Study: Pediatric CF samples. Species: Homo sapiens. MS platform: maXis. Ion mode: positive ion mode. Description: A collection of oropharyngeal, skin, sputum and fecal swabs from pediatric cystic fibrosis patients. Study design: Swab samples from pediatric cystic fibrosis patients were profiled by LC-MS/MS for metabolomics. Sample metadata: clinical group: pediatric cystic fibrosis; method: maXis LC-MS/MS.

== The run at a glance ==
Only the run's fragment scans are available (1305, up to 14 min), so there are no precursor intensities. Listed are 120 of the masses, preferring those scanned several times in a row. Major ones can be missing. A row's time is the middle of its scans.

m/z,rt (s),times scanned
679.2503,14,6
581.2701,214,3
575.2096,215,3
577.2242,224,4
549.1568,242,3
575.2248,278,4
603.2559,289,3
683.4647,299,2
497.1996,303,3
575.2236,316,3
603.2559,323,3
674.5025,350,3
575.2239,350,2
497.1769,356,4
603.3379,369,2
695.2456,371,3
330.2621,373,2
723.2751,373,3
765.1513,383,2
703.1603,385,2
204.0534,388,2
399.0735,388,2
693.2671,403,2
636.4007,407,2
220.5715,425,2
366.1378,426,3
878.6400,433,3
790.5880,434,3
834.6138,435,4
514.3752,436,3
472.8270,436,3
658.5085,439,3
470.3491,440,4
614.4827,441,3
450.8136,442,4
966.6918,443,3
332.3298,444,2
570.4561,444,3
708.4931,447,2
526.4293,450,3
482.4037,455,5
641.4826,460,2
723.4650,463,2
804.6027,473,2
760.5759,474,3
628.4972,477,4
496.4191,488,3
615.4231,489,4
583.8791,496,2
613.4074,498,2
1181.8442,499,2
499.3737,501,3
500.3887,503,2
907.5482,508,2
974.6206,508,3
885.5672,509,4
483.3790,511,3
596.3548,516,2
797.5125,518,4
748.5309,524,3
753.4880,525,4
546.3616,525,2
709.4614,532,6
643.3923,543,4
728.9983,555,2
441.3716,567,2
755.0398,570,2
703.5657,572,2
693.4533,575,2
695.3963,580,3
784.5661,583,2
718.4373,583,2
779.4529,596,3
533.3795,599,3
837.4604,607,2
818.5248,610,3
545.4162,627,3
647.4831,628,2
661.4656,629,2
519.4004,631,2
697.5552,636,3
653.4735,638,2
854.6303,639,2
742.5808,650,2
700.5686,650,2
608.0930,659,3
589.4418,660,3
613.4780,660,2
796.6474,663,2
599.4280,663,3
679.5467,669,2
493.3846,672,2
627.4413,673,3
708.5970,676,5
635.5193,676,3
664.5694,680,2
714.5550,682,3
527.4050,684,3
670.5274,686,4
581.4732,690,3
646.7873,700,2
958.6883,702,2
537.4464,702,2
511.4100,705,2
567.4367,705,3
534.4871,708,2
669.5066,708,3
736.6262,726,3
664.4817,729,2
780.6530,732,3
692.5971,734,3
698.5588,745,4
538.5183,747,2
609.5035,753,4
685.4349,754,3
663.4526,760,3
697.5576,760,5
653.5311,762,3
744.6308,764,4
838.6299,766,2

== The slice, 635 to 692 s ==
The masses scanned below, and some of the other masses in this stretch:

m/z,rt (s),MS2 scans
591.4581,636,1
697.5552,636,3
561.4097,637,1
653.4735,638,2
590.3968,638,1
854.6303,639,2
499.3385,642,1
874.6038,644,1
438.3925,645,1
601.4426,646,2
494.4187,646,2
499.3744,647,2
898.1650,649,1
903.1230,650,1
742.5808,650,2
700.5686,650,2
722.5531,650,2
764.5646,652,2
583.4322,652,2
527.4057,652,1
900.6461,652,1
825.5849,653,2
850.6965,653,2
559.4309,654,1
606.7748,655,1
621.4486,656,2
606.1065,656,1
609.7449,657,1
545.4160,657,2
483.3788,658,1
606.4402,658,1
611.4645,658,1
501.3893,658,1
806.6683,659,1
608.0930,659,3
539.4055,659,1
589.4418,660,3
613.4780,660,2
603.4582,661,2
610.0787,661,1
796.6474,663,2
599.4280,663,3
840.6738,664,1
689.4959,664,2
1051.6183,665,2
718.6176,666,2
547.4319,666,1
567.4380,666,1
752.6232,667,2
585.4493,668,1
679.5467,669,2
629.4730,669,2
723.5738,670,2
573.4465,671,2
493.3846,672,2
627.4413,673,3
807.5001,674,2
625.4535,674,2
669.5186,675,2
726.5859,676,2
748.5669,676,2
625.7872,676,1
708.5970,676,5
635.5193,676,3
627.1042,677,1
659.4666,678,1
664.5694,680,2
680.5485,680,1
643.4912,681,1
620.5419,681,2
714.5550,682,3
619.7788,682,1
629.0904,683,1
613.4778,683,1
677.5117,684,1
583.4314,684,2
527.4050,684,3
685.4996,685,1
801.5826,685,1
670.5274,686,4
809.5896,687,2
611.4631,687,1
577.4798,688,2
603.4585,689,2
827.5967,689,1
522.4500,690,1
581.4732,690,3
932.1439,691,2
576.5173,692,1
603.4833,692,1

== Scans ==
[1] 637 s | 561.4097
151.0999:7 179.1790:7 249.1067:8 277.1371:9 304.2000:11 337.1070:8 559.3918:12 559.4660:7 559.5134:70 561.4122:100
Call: Tentative composition C34H57O6+. This scan alone may not settle the call.

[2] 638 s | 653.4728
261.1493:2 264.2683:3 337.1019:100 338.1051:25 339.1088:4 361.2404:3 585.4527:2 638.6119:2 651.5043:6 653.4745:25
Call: Tentative composition C39H66NaO6+. This ion alone may not settle the call.

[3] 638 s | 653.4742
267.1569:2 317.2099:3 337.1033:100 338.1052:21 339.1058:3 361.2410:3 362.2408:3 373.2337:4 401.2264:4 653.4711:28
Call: Tentative composition C39H66NaO6+.

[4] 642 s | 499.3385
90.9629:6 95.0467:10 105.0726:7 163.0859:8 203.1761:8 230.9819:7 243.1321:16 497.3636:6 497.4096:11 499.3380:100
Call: Tentative composition C29H48NaO5+. This ion alone may not settle the call.

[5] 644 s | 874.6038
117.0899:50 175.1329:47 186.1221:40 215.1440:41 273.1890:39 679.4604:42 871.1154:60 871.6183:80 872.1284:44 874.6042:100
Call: Not annotated.

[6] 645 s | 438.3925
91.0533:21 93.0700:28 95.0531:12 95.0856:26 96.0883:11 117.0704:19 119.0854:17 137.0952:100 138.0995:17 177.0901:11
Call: Tentative composition C27H52NO3+.
Peaks:
- 177.0901 C11H13O2+
- 137.0952 C9H13O+
- 119.0854 C9H11+
- 117.0704 C9H9+
- 95.0856 C7H11+
- 93.0700 C7H9+
- 91.0533 C7H7+

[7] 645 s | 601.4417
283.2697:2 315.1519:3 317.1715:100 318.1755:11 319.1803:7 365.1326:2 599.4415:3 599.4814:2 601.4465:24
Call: Tentative composition C37H61O6+. This scan alone may not settle the call. Much of the strong signal is not assigned to this ion.

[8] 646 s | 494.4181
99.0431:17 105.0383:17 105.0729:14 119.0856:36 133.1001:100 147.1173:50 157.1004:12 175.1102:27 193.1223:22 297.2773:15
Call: Tentative composition C30H56NO4+. This scan alone may not settle the call.
Peaks:
- 297.2773 C19H37O2+ (loss of C11H19NO2)
- 193.1223 C12H17O2+
- 157.1004 C12H13+
- 147.1173 C11H15+
- 133.1001 C10H13+
- 119.0856 C9H11+
- 99.0431 C5H7O2+
Ranked candidates for C30H52O4 [M+NH4]+:
- MOGROL, CC(CCC(O)C(C)(C)O)C1CCC2(C)C3CC=C4C(CCC(O)C4(C)C)C3(C)C(O)CC12C (0.12)
- something else (0.88)

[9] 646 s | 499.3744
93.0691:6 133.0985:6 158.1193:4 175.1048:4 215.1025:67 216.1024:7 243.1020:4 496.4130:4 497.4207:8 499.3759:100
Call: Tentative composition C30H52NaO4+.
Peaks:
- 499.3759 C30H52NaO4+ precursor
- 215.1025 C12H16NaO2+
- 93.0691 C7H9+

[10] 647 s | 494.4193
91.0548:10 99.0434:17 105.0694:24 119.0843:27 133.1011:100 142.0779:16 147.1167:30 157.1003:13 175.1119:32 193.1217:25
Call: Tentative composition C30H56NO4+. This ion alone may not settle the call.
Peaks:
- 193.1217 C12H17O2+
- 175.1119 C12H15O+
- 157.1003 C12H13+
- 147.1167 C11H15+
- 142.0779 C11H10+•
- 133.1011 C10H13+
- 119.0843 C9H11+
- 105.0694 C8H9+
- 99.0434 C5H7O2+
- 91.0548 C7H7+

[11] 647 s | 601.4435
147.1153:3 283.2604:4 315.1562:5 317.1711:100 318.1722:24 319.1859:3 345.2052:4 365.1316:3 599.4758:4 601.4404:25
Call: Tentative composition C37H61O6+. This scan alone may not settle the call. Much of the strong signal is not assigned to this ion.

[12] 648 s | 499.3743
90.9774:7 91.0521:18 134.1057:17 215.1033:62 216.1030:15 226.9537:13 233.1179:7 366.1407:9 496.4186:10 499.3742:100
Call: Tentative composition C30H52NaO4+. This scan alone may not settle the call.

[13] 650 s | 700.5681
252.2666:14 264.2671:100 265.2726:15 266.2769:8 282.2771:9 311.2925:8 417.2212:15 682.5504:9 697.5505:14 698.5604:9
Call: HexCer 18:1;O2/16:0, C40H77NO8, [M+H]+; hexosylceramide by its class-specific fragments. Double-bond positions are not determined.
Peaks:
- 311.2925 C20H39O2+
- 282.2771 C18H36NO+
- 264.2671 C18H34N+
- 252.2666 C17H34N+

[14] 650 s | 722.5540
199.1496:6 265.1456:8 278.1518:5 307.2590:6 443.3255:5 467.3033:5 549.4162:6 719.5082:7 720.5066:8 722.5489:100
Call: Appears at about the same time as scan 13, and together they fit one molecule, C40H77NO8, as [M+H]+ there and [M+Na]+ here. The ion is then C40H77NNaO8+.

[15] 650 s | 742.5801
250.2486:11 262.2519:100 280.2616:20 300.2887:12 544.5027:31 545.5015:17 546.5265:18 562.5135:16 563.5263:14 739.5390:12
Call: Ion C42H80NO9+, likely [M+H]+ of C42H79NO9; structure open.
Peaks:
- 300.2887 C18H38NO2+
- 280.2616 C18H34NO+
- 262.2519 C18H32N+

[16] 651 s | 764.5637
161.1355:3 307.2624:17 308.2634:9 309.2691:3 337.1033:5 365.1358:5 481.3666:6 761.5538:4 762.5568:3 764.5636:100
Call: Appears at about the same time as scan 15, and the two masses fit one molecule, C42H79NO9, as [M+H]+ there and [M+Na]+ here. The ion is then C42H79NNaO9+.

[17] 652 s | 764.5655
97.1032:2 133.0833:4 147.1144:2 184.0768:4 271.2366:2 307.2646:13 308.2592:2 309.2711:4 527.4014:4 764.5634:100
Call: Comes out with scan 15, and together they fit one molecule, C42H79NO9, as [M+H]+ there and [M+Na]+ here. That would make the ion C42H79NNaO9+.

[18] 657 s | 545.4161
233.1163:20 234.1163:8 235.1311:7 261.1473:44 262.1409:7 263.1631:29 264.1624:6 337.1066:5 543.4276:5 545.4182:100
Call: Ion C32H58NaO5+, likely [M+Na]+ of C32H58O5; structure open. This scan alone may not settle the call.
Peaks:
- 545.4182 C32H58NaO5+ precursor
- 263.1631 C16H23O3+
- 261.1473 C16H21O3+
- 235.1311 C14H19O3+
- 233.1163 C14H17O3+

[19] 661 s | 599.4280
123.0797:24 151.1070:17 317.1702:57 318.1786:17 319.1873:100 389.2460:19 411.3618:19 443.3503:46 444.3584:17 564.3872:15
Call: By mass alone: 151.1070 C5H15N2O3+.

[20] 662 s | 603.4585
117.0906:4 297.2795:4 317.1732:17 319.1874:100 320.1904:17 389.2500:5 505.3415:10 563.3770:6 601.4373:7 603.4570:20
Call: Tentative composition C35H64NaO6+.
Peaks:
- 603.4570 C35H64NaO6+ precursor
- 319.1874 C17H28NaO4+
- 117.0906 C6H13O2+
Ranked candidates for C35H64O6 [M+Na]+:
- Giganin, CCCCCCCCCCCCCCC(O)C(O)CCC=CCCC(O)CCCCCC(O)CC1=CC(C)OC1=O (0.10)
- Murisolin, CCCCCCCCCCCCC(O)C1CCC(C(O)CCCCCCCCCCC(O)CC2=CC(C)OC2=O)O1 (0.05)
- CCCCCCCCCCCCCCC(O)C1CC(O)C(CCCCCCCCCC(O)CC2=CC(C)OC2=O)O1 (0.04)
- Corossoline, CCCCCCCCCCCCC(O)C1CCC(C(O)CCCCC(O)CCCCCCCC2=CC(C)OC2=O)O1 (0.04)
- Longifolicin, CCCCCCCCCCCCCCC(O)C1CCC(C(O)CCC(O)CCCCCCCC2=CC(C)OC2=O)O1 (0.03)
- something else (0.74)

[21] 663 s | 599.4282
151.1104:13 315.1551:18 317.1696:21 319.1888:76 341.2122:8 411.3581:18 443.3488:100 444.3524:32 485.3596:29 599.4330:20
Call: Tentative composition C37H59O6+. This scan alone may not settle the call.
Peaks:
- 599.4330 C37H59O6+ precursor
- 485.3596 C31H49O4+ (loss of C6H10O2)
- 443.3488 C29H47O3+ (loss of C8H12O3)
- 319.1888 C19H27O4+
- 151.1104 C10H15O+
Ranked candidates for C37H58O6 [M+H]+:
- Hericenone G, CCCCCCCCCCCCCCCCCC(=O)OCc1cc(OC)c2c(c1C=O)OC(C)(CC(=O)C=C(C)C)CC2 (0.24)
- Hericenone D, CCCCCCCCCCCCCCCCCC(=O)OCc1cc(OC)c(CC=C(C)CC(=O)C=C(C)C)c(O)c1C=O (0.20)
- something else (0.56)

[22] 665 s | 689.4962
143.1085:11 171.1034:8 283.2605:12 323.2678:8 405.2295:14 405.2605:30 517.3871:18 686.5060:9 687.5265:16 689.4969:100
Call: No confident match or formula.

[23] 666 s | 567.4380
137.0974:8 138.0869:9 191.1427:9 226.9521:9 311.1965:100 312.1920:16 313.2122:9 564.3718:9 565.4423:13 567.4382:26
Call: Tentative composition C37H59O4+. This ion alone may not settle the call. Much of the strong signal is not assigned to this ion.

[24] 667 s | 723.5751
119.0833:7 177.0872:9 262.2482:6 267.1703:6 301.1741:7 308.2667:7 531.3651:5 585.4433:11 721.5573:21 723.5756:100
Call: No annotation.

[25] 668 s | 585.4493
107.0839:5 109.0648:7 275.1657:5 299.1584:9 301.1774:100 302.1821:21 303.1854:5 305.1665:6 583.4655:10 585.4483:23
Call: Tentative composition C37H61O5+.
Peaks:
- 585.4483 C37H61O5+ precursor
- 301.1774 C19H25O3+
- 109.0648 C7H9O+

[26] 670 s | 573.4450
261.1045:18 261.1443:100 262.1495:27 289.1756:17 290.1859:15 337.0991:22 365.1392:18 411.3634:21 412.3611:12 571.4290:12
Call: No confident match or formula.

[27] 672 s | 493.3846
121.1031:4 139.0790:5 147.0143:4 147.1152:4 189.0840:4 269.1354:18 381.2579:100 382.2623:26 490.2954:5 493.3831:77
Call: Ion formula C28H54NaO5+; adduct and structure open. This scan alone may not settle the call.

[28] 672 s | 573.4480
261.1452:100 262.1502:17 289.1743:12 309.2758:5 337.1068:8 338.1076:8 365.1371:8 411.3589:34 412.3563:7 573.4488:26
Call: Ion formula C36H61O5+; adduct and structure open. This scan alone may not settle the call. Much of the strong signal is not assigned to this ion.

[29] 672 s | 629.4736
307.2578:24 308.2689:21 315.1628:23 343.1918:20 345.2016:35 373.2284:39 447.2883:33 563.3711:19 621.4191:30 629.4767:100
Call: Tentative composition C37H66NaO6+. This scan alone may not settle the call.

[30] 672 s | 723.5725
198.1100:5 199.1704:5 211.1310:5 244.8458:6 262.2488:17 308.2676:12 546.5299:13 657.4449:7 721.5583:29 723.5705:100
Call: No annotation.

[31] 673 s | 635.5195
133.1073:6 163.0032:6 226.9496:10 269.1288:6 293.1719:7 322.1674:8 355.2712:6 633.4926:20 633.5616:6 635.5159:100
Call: Not annotated.

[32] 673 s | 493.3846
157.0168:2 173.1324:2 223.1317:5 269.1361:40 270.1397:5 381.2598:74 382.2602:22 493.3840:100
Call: Ion C28H54NaO5+, likely [M+Na]+ of C28H54O5; structure open.
Peaks:
- 381.2598 C20H38NaO5+ (loss of C8H16)
- 269.1361 C12H22NaO5+
- 223.1317 C13H19O3+
Ranked candidates for C28H54O5 [M+Na]+:
- 2-ethylhexyl 6-[6-(2-ethylhexoxy)-6-oxohexoxy]hexanoate, CCCCC(CC)COC(=O)CCCCCOCCCCCC(=O)OCC(CC)CCCC (0.21)
- CCCCC(CC)COC(=O)CC(OCC(CC)CCCC)C(=O)OCC(CC)CCCC (in silico) (0.03)
- something else (0.76)

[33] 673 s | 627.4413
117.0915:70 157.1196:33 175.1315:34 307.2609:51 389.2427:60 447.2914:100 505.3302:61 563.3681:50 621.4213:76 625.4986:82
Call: By mass alone: 117.0915 C6H13O2+.

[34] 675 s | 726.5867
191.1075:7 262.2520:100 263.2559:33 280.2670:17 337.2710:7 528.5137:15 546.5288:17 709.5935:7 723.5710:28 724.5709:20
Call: Ion C42H80NO8+, likely [M+H]+ of C42H79NO8; structure open.

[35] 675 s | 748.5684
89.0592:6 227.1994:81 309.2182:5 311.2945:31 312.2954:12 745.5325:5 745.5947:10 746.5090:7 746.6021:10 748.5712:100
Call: Appears at about the same time as scan 34, and the two masses fit one molecule, C42H79NO8, as [M+H]+ there and [M+Na]+ here. Probably HexCer 36:2;O2, C42H79NO8, as [M+Na]+. This ion alone may not settle the call.
Peaks:
- 748.5712 C42H79NNaO8+ precursor
- 311.2945 C20H39O2+
- 227.1994 C14H27O2+

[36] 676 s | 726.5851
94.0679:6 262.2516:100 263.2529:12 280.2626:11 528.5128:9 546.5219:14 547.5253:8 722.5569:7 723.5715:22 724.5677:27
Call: Elutes with scan 35, and together they fit one molecule, C42H79NO8, as [M+Na]+ there and [M+H]+ here. So this ion is probably C42H80NO8+.
Peaks:
- 546.5219 C36H68NO2+ (loss of C6H12O6)
- 528.5128 C36H66NO+ (loss of C6H14O7)
- 280.2626 C18H34NO+
- 262.2516 C18H32N+

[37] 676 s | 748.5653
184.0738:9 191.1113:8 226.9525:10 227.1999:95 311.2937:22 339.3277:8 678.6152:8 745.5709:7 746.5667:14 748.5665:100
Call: Comes out with scan 34, and the two masses fit one molecule, C42H79NO8, as [M+H]+ there and [M+Na]+ here. Probably HexCer 36:2;O2, C42H79NO8, as [M+Na]+. This ion alone may not settle the call.
Peaks:
- 748.5665 C42H79NNaO8+ precursor
- 311.2937 C20H39O2+
- 227.1999 C14H27O2+

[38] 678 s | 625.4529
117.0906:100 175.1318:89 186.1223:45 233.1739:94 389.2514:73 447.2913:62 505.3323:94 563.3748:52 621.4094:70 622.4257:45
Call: By mass alone: 117.0906 C6H13O2+.

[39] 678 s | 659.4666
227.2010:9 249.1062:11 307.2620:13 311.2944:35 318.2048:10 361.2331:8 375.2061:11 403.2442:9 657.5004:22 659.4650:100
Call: No annotation.

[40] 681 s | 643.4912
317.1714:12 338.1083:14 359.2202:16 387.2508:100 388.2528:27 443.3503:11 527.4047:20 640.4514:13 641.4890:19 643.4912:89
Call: Tentative composition C40H67O6+.
Peaks:
- 443.3503 C29H47O3+
- 387.2508 C24H35O4+
- 359.2202 C22H31O4+

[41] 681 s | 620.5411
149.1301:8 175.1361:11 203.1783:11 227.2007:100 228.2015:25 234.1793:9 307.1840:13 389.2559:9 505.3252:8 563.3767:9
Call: Tentative composition C35H74NO7+. This scan alone may not settle the call.
Peaks:
- 227.2007 C14H27O2+
- 203.1783 C15H23+
Ranked candidates for C35H70O7 [M+NH4]+:
- CCCCCCCCCCCCCOCCOCCOCCOCCOCCOC(=O)CCCCCCCCCCC (0.37)
- something else (0.63)

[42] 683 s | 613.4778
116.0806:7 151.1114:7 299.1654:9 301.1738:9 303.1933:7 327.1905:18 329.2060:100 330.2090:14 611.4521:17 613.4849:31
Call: Tentative composition C39H65O5+. This scan alone may not settle the call. Much of the strong signal is not assigned to this ion.

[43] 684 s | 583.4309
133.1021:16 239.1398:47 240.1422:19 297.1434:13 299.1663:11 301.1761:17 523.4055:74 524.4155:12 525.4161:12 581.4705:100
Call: Tentative composition C35H60NaO5+. This ion alone may not settle the call. Much of the strong signal is not assigned to this ion.

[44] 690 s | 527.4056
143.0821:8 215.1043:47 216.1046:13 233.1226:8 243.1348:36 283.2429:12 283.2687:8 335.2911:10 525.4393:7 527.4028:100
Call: Tentative composition C29H55N2O6+. This scan alone may not settle the call.

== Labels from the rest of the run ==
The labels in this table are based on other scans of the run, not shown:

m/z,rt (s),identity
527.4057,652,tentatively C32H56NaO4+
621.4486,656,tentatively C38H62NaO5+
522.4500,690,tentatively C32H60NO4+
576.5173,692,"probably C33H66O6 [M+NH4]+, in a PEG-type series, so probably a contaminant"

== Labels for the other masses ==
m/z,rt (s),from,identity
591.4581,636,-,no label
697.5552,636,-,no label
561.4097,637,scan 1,tentatively C34H57O6+
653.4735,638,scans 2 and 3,tentatively C39H66NaO6+
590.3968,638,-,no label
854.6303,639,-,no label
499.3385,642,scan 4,tentatively C29H48NaO5+
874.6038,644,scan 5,no label
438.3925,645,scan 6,tentatively C27H52NO3+
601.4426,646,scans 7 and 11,tentatively C37H61O6+ (the spectrum may be mixed)
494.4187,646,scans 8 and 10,tentatively C30H56NO4+
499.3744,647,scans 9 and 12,tentatively C30H52NaO4+
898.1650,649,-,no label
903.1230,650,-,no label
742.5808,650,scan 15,probably C42H79NO9 [M+H]+
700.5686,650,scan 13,"HexCer 18:1;O2/16:0, C40H77NO8 [M+H]+"
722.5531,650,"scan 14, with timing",probably [M+Na]+ of the molecule that gives 700.5686 (HexCer 18:1;O2/16:0)
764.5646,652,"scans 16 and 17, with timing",probably [M+Na]+ of the molecule that gives 742.5808 (C42H79NO9)
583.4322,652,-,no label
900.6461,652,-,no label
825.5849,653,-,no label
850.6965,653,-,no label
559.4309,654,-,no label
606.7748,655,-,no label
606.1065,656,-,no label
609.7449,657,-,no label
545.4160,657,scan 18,probably C32H58O5 [M+Na]+
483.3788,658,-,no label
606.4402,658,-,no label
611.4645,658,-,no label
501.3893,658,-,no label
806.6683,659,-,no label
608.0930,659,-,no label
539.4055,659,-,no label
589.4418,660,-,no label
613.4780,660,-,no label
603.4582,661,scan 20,tentatively C35H64NaO6+
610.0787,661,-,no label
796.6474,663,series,"probably a PEG-type polymer or detergent, in a series with steps of C2H4O"
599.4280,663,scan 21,tentatively C37H59O6+
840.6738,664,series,"probably a PEG-type polymer or detergent, in a series with steps of C2H4O"
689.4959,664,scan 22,no label
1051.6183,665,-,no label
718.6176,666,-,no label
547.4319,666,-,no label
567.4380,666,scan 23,tentatively C37H59O4+ (the spectrum may be mixed)
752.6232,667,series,"probably a PEG-type polymer or detergent, in a series with steps of C2H4O"
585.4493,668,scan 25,tentatively C37H61O5+
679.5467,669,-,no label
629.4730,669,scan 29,tentatively C37H66NaO6+
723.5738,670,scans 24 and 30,no label
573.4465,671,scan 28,probably C36H61O5+ (the spectrum may be mixed)
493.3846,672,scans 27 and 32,probably C28H54O5 [M+Na]+
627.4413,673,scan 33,no label
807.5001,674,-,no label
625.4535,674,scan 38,no label
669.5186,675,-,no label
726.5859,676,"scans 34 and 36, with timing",probably [M+H]+ of the molecule that gives 748.5669 (likely HexCer 36:2;O2)
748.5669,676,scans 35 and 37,"likely HexCer 36:2;O2, C42H79NO8 [M+Na]+"
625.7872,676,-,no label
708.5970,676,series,"probably a PEG-type polymer or detergent, in a series with steps of C2H4O"
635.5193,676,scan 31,no label
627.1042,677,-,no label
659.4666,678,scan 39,no label
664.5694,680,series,"probably a PEG-type polymer or detergent, in a series with steps of C2H4O"
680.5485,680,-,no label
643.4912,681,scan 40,tentatively C40H67O6+
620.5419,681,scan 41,"tentatively C35H74NO7+, in a PEG-type series, so probably a contaminant"
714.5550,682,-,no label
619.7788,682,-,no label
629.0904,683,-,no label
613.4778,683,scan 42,tentatively C39H65O5+ (the spectrum may be mixed)
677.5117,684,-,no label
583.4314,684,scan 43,tentatively C35H60NaO5+ (the spectrum may be mixed)
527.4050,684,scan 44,tentatively C29H55N2O6+
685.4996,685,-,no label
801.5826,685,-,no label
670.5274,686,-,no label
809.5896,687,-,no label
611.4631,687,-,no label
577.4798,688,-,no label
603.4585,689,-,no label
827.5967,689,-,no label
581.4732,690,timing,"probably [M+Na]+ of the molecule that gives 576.5173 (C33H66O6), in a PEG-type series, so probably a contaminant"
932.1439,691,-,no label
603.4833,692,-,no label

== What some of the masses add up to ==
- At 650 s, 2 masses probably come from one molecule, C42H79NO9: 742.5808 [M+H]+ and 764.5646 [M+Na]+.
- At 650 s, 2 masses probably come from one molecule, HexCer 18:1;O2/16:0 (C40H77NO8): 700.5686 [M+H]+ and 722.5531 [M+Na]+.
- At 676 s, 2 masses probably come from one molecule, likely HexCer 36:2;O2 (C42H79NO8): 748.5669 [M+Na]+ and 726.5859 [M+H]+.
- At 692 s, 2 masses probably come from one molecule, C33H66O6, in a PEG-type series, so probably a contaminant: 576.5173 [M+NH4]+ and 581.4732 [M+Na]+.